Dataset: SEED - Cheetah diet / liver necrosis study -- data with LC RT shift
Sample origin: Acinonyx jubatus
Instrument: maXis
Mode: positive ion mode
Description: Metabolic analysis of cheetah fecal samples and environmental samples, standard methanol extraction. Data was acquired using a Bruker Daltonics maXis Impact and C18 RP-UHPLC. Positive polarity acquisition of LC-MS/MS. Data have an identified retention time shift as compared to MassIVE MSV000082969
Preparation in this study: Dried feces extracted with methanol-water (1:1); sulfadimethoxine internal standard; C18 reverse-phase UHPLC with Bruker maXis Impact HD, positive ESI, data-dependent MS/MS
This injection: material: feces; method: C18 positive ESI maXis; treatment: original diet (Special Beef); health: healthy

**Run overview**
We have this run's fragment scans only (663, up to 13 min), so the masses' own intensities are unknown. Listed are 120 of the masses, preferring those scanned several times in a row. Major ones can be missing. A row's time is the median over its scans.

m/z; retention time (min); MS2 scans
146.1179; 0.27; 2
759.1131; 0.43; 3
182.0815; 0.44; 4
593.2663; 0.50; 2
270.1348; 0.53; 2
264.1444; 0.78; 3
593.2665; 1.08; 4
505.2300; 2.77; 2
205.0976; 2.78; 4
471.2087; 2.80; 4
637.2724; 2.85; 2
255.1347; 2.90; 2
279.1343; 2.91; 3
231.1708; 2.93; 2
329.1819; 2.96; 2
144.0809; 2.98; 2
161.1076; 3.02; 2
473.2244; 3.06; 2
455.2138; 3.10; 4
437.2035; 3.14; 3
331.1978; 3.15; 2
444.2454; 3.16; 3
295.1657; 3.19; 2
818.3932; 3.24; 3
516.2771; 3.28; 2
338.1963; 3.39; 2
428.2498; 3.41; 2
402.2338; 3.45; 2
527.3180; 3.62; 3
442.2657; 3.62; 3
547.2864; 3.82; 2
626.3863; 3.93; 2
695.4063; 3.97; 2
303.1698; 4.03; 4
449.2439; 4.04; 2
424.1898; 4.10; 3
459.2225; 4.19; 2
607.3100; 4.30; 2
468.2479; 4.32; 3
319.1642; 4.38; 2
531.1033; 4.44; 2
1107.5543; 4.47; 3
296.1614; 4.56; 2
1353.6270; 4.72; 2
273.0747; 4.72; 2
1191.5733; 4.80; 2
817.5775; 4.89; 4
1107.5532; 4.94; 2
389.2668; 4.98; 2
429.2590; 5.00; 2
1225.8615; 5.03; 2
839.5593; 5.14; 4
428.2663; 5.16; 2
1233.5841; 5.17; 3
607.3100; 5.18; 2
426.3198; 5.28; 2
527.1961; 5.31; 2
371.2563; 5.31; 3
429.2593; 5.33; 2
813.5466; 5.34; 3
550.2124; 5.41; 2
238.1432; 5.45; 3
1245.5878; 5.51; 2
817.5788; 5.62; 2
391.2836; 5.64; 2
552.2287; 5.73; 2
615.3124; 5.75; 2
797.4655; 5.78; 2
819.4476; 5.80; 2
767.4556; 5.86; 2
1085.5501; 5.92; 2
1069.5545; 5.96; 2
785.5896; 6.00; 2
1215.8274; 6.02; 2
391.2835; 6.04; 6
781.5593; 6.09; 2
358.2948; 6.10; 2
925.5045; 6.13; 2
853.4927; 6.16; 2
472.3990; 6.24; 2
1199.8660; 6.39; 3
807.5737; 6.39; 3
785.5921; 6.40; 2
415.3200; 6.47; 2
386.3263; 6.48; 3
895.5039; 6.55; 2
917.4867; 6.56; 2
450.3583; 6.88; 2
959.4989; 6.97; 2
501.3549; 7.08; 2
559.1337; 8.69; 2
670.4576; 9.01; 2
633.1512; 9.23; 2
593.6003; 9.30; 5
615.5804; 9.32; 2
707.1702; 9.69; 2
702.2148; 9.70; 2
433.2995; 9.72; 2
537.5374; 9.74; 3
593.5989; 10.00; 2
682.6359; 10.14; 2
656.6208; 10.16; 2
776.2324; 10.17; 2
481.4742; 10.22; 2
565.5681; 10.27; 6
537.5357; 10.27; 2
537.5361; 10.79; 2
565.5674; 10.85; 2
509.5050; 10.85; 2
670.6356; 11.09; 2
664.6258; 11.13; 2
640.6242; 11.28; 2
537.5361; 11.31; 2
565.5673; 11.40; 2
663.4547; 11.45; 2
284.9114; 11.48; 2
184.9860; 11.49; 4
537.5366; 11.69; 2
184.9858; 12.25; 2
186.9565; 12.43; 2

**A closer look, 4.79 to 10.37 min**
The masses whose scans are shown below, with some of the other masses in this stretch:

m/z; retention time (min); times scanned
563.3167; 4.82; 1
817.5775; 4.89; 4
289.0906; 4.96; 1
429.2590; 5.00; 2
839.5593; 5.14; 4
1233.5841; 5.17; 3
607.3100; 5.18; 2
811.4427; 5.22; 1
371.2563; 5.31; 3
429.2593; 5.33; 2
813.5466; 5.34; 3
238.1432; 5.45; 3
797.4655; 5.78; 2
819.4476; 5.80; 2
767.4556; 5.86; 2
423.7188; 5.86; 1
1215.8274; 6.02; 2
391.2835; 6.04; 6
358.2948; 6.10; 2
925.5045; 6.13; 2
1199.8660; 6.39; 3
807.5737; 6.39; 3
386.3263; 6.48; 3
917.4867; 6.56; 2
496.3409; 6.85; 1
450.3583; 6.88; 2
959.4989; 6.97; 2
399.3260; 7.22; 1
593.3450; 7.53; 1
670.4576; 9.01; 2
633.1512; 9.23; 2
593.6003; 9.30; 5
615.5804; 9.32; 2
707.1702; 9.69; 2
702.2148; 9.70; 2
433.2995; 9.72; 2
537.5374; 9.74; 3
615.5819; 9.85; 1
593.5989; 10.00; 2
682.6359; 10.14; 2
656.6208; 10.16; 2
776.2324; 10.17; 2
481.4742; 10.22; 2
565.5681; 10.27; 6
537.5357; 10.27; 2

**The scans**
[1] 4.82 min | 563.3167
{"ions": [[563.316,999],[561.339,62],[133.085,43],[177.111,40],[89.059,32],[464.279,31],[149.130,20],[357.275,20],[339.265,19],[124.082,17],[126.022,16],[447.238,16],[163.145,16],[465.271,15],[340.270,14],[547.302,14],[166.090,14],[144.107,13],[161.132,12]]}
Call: Best ion formula, uncertain: C29H48NaO9+. Another ion of the same compound would help confirm this. Estimated probability 0.71.
Annotated peaks:
563.316 C29H48NaO9+ (precursor)
447.238 C23H36NaO7+ (loss of C6H12O2)
357.275 C22H38NaO2+
177.111 C8H17O4+
133.085 C6H13O3+
89.059 C4H9O2+

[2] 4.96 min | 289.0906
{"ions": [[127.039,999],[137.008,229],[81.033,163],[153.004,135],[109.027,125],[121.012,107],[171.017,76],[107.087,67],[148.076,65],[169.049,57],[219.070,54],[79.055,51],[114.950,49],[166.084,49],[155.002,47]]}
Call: Composition C12H17O8+; not identified further. Estimated probability 0.99.
Annotated peaks:
169.049 C8H9O4+ (loss of C4H8O4)
137.008 C3H5O6+ (loss of C9H12O2)
127.039 C6H7O3+ (loss of C6H10O5)
121.012 C3H5O5+ (loss of C9H12O3)
109.027 C6H5O2+ (loss of C6H12O6)
81.033 C5H5O+
79.055 C6H7+

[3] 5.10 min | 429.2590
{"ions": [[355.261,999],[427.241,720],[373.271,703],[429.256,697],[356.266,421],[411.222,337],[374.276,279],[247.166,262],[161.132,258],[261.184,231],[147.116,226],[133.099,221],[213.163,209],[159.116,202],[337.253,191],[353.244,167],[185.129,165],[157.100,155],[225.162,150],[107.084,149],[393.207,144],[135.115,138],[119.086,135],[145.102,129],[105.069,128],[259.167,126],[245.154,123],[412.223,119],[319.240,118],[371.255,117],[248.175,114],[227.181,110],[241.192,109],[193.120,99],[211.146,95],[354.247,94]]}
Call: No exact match. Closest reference: 6a,12a-Dihydroxylithocholic acid, CC(CCC(=O)O)C1CCC2C3CC(O)C4CC(O)CCC4(C)C3CC(O)C12C ([M+Na]+ 431.2768), shifted by -2.0157 (-H2). Formula C24H38O5, [M+Na]+. Reads as two fewer hydrogens (one more ring or double bond). The scaffold is a hypothesis.
Annotated peaks:
429.256 C24H38NaO5+ (precursor)
355.261 C22H36NaO2+ (loss of C2H2O3)
247.166 C14H24NaO2+ (loss of C10H14O3)
245.154 C16H21O2+ (loss of C8H17NaO3)
227.181 C17H23+
161.132 C12H17+
159.116 C12H15+
145.102 C11H13+
119.086 C9H11+

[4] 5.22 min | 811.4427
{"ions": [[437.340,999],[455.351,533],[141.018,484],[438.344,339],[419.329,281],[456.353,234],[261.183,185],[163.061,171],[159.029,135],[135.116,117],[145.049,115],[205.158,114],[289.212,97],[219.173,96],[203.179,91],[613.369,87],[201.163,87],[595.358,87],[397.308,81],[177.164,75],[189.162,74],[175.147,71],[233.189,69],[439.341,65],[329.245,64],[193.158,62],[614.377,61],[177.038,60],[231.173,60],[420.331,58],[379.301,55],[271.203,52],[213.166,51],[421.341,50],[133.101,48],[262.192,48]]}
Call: Likely formula C42H66O15 ([M+H]+, ion C42H67O15+). Estimated probability 0.95.
Annotated peaks:
613.369 C36H53O8+ (loss of C6H14O7)
455.351 C30H47O3+
439.341 C26H47O5+
437.340 C30H45O2+
419.329 C30H43O+
397.308 C27H41O2+
379.301 C27H39O+
329.245 C22H33O2+
271.203 C19H27O+
261.183 C17H25O2+
233.189 C16H25O+
231.173 C16H23O+
219.173 C15H23O+
205.158 C14H21O+
203.179 C15H23+
201.163 C15H21+
193.158 C13H21O+
189.162 C14H21+
177.164 C13H21+
177.038 C6H9O6+
175.147 C13H19+
163.061 C6H11O5+
159.029 C6H7O5+
145.049 C6H9O4+
141.018 C6H5O4+
135.116 C10H15+
133.101 C10H13+
Chance of each structure for C42H66O15 [M+H]+:
Azukisaponin III, CC1(C(=O)O)CCC2(C)CCC3(C)C(=CCC4C5(C)CCC(OC6OC(C(=O)O)C(O)C(O)C6OC6OC(CO)C(O)C(O)C6O)C(C)(CO)C5CCC43C)C2C1: 0.08
Spinasaponin B, CC1(C)CCC2(C(=O)O)CCC3(C)C(=CCC4C5(C)CCC(OC6OC(C(=O)O)C(O)C(OC7OC(CO)C(O)C(O)C7O)C6O)C(C)(CO)C5CCC43C)C2C1: 0.05
CC1(C)CCC2(C(=O)O)CCC3(C)C(=CCC4C5(C)CCC(OC6OC(C(=O)O)C(O)C(O)C6OC6OC(CO)C(O)C(O)C6O)C(C)(CO)C5CCC43C)C2C1: 0.03
not listed: 0.84

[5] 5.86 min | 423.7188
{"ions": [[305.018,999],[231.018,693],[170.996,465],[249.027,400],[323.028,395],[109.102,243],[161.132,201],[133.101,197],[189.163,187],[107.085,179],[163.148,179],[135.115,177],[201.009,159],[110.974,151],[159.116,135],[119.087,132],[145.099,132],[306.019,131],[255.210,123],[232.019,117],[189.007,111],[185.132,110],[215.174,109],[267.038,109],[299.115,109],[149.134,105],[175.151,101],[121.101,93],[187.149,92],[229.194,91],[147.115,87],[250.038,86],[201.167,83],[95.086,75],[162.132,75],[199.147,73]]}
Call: Small ions: 149.134 C11H17+, 133.101 C10H13+, 109.102 C8H13+, 95.086 C7H11+. No confident formula. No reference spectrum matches.

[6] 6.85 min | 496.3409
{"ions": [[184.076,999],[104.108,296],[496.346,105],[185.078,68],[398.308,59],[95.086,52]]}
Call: Composition C24H51NO7P+; not identified further. Estimated probability 0.99.
Annotated peaks:
184.076 C12H10NO+
104.108 C5H14NO+
95.086 C7H11+

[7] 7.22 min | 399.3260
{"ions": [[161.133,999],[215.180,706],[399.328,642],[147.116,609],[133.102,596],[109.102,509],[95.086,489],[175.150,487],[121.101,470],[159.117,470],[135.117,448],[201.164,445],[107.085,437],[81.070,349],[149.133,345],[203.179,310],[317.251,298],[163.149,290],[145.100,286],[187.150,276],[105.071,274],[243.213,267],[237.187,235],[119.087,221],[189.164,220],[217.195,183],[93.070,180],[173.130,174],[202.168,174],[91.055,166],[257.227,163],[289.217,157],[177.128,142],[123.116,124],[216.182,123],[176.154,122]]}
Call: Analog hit: 26-Hydroxycholesterol | CC(CO)CCCC(C)C1CCC2C3CC=C4CC(O)CCC4(C)C3CCC12C | [M+H-H2O]+ | delta +13.9793 | +O -H2. Ion formula C27H43O2+. Most simply CH2 oxidized to a carbonyl, position undetermined. The scaffold is a hypothesis.
Annotated peaks:
399.328 C27H43O2+ (precursor)
289.217 C19H29O2+ (loss of C8H14)
257.227 C19H29+ (loss of C8H14O2)
243.213 C18H27+ (loss of C9H16O2)
237.187 C15H25O2+ (loss of C12H18)
217.195 C16H25+ (loss of C11H18O2)
215.180 C16H23+ (loss of C11H20O2)
203.179 C15H23+ (loss of C12H20O2)
201.164 C15H21+ (loss of C12H22O2)
189.164 C14H21+
187.150 C14H19+
177.128 C12H17O+
163.149 C12H19+
161.133 C12H17+
159.117 C12H15+
149.133 C11H17+
147.116 C11H15+
145.100 C11H13+
135.117 C10H15+
133.102 C10H13+
123.116 C9H15+
121.101 C9H13+
119.087 C9H11+
109.102 C8H13+
107.085 C8H11+
105.071 C8H9+
95.086 C7H11+

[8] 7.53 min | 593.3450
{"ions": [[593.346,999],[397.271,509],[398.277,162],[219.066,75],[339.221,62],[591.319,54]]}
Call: Likely formula C34H50O7 ([M+Na]+, ion C34H50NaO7+). Estimated probability 0.94.
Annotated peaks:
593.346 C34H50NaO7+ (precursor)
219.066 C12H11O4+

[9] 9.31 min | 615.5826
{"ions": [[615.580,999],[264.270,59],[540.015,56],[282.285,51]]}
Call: Composition C38H76N2NaO2+; not identified further. Another ion of the same compound would help confirm this.

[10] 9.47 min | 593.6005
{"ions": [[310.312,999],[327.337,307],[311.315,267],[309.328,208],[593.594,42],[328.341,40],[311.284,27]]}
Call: [M+H]+ of C38H76N2O2; probably CCCCCCCCCCCCCCCCCC(=O)NCCNC(=O)CCCCCCCCCCCCCCCCC or a near isomer. Estimated probability 0.75.
Annotated peaks:
593.594 C38H77N2O2+ (precursor)
327.337 C20H43N2O+
310.312 C20H40NO+
309.328 C20H41N2+

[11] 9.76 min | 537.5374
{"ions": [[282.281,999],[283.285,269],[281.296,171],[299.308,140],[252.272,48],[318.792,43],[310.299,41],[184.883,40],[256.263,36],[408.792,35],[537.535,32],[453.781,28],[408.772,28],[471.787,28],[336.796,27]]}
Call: [M+H]+ of C34H68N2O2; a weak lead is N-[2-(hexadecanoylamino)ethyl]hexadecanamide, CCCCCCCCCCCCCCCC(=O)NCCNC(=O)CCCCCCCCCCCCCCC or something close to it. Estimated probability 0.64.
Annotated peaks:
537.535 C34H69N2O2+ (precursor)
299.308 C18H39N2O+
282.281 C18H36NO+
281.296 C18H37N2+

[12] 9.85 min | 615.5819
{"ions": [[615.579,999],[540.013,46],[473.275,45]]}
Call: Composition C38H76N2NaO2+; not identified further. Another ion of the same compound would help confirm this.

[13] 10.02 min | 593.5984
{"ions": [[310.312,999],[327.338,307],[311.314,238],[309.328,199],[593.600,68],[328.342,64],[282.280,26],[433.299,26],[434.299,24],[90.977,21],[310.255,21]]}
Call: [M+H]+ of C38H76N2O2; probably CCCCCCCCCCCCCCCCCC(=O)NCCNC(=O)CCCCCCCCCCCCCCCCC or a near isomer. Estimated probability 0.75.
Annotated peaks:
593.600 C38H77N2O2+ (precursor)
327.338 C20H43N2O+
310.312 C20H40NO+
309.328 C20H41N2+

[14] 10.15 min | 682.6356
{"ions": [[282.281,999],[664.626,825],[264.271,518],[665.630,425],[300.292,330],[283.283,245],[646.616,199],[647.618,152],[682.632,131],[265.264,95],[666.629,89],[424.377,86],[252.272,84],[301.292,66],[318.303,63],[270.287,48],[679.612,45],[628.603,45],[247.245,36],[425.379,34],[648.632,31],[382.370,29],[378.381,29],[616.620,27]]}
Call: A weak lead: Cer 42:1;O4, C42H83NO5, [M+H]+. Estimated probability 0.52.
Annotated peaks:
682.632 C42H84NO5+ (precursor)
664.626 C42H82NO4+ (loss of H2O)
646.616 C42H80NO3+ (loss of 2 H2O)
628.603 C42H78NO2+ (loss of 3 H2O)
424.377 C26H50NO3+
318.303 C18H40NO3+
300.292 C18H38NO2+
282.281 C18H36NO+
264.271 C18H34N+

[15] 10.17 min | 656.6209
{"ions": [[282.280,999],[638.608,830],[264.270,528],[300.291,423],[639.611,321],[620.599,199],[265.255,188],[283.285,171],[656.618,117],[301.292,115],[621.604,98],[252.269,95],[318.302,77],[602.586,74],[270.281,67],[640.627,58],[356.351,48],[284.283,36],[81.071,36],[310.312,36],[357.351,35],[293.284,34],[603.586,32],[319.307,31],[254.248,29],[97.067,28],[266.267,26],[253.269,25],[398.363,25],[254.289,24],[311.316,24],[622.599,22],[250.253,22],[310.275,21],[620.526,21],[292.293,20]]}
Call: Likely formula C40H81NO5 ([M+H]+, ion C40H82NO5+). Estimated probability 0.96. Class: Sphingolipids.
Annotated peaks:
656.618 C40H82NO5+ (precursor)
638.608 C40H80NO4+ (loss of H2O)
620.599 C40H78NO3+ (loss of 2 H2O)
602.586 C40H76NO2+ (loss of 3 H2O)
356.351 C22H46NO2+
318.302 C18H40NO3+
300.291 C18H38NO2+
282.280 C18H36NO+
270.281 C17H36NO+
265.255 C18H33O+
264.270 C18H34N+
252.269 C17H34N+

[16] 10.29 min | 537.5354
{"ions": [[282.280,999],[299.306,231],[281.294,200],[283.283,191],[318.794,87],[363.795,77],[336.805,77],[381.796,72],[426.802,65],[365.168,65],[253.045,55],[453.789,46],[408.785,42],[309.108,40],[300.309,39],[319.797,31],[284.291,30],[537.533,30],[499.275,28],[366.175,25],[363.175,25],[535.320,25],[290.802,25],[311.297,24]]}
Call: [M+H]+ of C34H68N2O2; a weak lead is N-[2-(hexadecanoylamino)ethyl]hexadecanamide, CCCCCCCCCCCCCCCC(=O)NCCNC(=O)CCCCCCCCCCCCCCC or something close to it. Estimated probability 0.65.
Annotated peaks:
537.533 C34H69N2O2+ (precursor)
299.306 C18H39N2O+
282.280 C18H36NO+
281.294 C18H37N2+

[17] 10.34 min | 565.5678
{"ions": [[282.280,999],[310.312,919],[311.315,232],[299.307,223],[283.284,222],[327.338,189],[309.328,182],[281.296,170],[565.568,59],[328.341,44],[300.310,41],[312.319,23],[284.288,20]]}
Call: [M+H]+ of C36H72N2O2; probably N-[2-(hexadecanoylamino)ethyl]octadecanamide, CCCCCCCCCCCCCCCCCC(=O)NCCNC(=O)CCCCCCCCCCCCCCC or a near isomer. Estimated probability 0.73.
Annotated peaks:
565.568 C36H73N2O2+ (precursor)
327.338 C20H43N2O+
310.312 C20H40NO+
309.328 C20H41N2+
299.307 C18H39N2O+
282.280 C18H36NO+
281.296 C18H37N2+

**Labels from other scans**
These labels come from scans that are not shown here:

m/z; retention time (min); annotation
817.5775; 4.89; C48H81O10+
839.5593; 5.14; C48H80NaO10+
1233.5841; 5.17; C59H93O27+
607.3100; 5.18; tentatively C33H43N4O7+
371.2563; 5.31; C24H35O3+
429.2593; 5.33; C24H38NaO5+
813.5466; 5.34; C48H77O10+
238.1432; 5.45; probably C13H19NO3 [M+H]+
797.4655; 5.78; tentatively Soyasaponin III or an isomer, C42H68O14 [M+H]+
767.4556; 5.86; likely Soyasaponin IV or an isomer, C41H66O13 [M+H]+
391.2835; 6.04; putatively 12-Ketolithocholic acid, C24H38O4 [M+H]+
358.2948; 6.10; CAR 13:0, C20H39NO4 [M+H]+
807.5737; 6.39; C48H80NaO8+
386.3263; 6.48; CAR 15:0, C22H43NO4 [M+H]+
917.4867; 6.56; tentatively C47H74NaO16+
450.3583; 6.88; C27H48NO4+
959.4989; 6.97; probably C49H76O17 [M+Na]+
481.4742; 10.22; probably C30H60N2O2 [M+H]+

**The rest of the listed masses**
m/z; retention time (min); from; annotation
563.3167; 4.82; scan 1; tentatively C29H48NaO9+
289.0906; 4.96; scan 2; C12H17O8+
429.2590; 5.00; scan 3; probably C24H38O5 [M+Na]+
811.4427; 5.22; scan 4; probably C42H66O15 [M+H]+
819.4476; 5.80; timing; probably [M+Na]+ of the molecule that gives 797.4655 (tentatively Soyasaponin III or an isomer)
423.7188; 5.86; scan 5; not assigned
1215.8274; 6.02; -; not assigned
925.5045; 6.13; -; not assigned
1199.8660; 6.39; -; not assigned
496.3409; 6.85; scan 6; C24H51NO7P+
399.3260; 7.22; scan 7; C27H43O2+
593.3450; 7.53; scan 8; probably C34H50O7 [M+Na]+
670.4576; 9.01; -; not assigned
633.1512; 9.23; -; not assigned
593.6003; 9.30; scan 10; likely CCCCCCCCCCCCCCCCCC(=O)NCCNC(=O)CCCCCCCCCCCCCCCCC or an isomer, C38H76N2O2 [M+H]+, usually a lab contaminant
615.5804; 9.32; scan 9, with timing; probably [M+Na]+ of the molecule that gives 593.6003 (C38H76N2O2), usually a lab contaminant
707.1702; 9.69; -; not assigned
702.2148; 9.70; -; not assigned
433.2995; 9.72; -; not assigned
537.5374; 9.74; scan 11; tentatively N-[2-(hexadecanoylamino)ethyl]hexadecanamide or an isomer, C34H68N2O2 [M+H]+, usually a lab contaminant
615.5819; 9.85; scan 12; probably C38H76N2NaO2+
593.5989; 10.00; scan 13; likely CCCCCCCCCCCCCCCCCC(=O)NCCNC(=O)CCCCCCCCCCCCCCCCC or an isomer, C38H76N2O2 [M+H]+, usually a lab contaminant
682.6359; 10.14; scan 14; tentatively Cer 42:1;O4, C42H83NO5 [M+H]+
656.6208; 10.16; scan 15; probably C40H81NO5 [M+H]+
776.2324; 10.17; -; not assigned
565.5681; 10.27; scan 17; likely N-[2-(hexadecanoylamino)ethyl]octadecanamide or an isomer, C36H72N2O2 [M+H]+, usually a lab contaminant
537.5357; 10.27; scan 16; tentatively N-[2-(hexadecanoylamino)ethyl]hexadecanamide or an isomer, C34H68N2O2 [M+H]+, usually a lab contaminant

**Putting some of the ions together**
- At 5.78 min, 2 masses probably come from one molecule, tentatively Soyasaponin III or an isomer (C42H68O14): 797.4655 [M+H]+ and 819.4476 [M+Na]+.
- At 9.30 min, 2 masses probably come from one molecule, likely CCCCCCCCCCCCCCCCCC(=O)NCCNC(=O)CCCCCCCCCCCCCCCCC or an isomer (C38H76N2O2), usually a lab contaminant: 593.6003 [M+H]+ and 615.5804 [M+Na]+.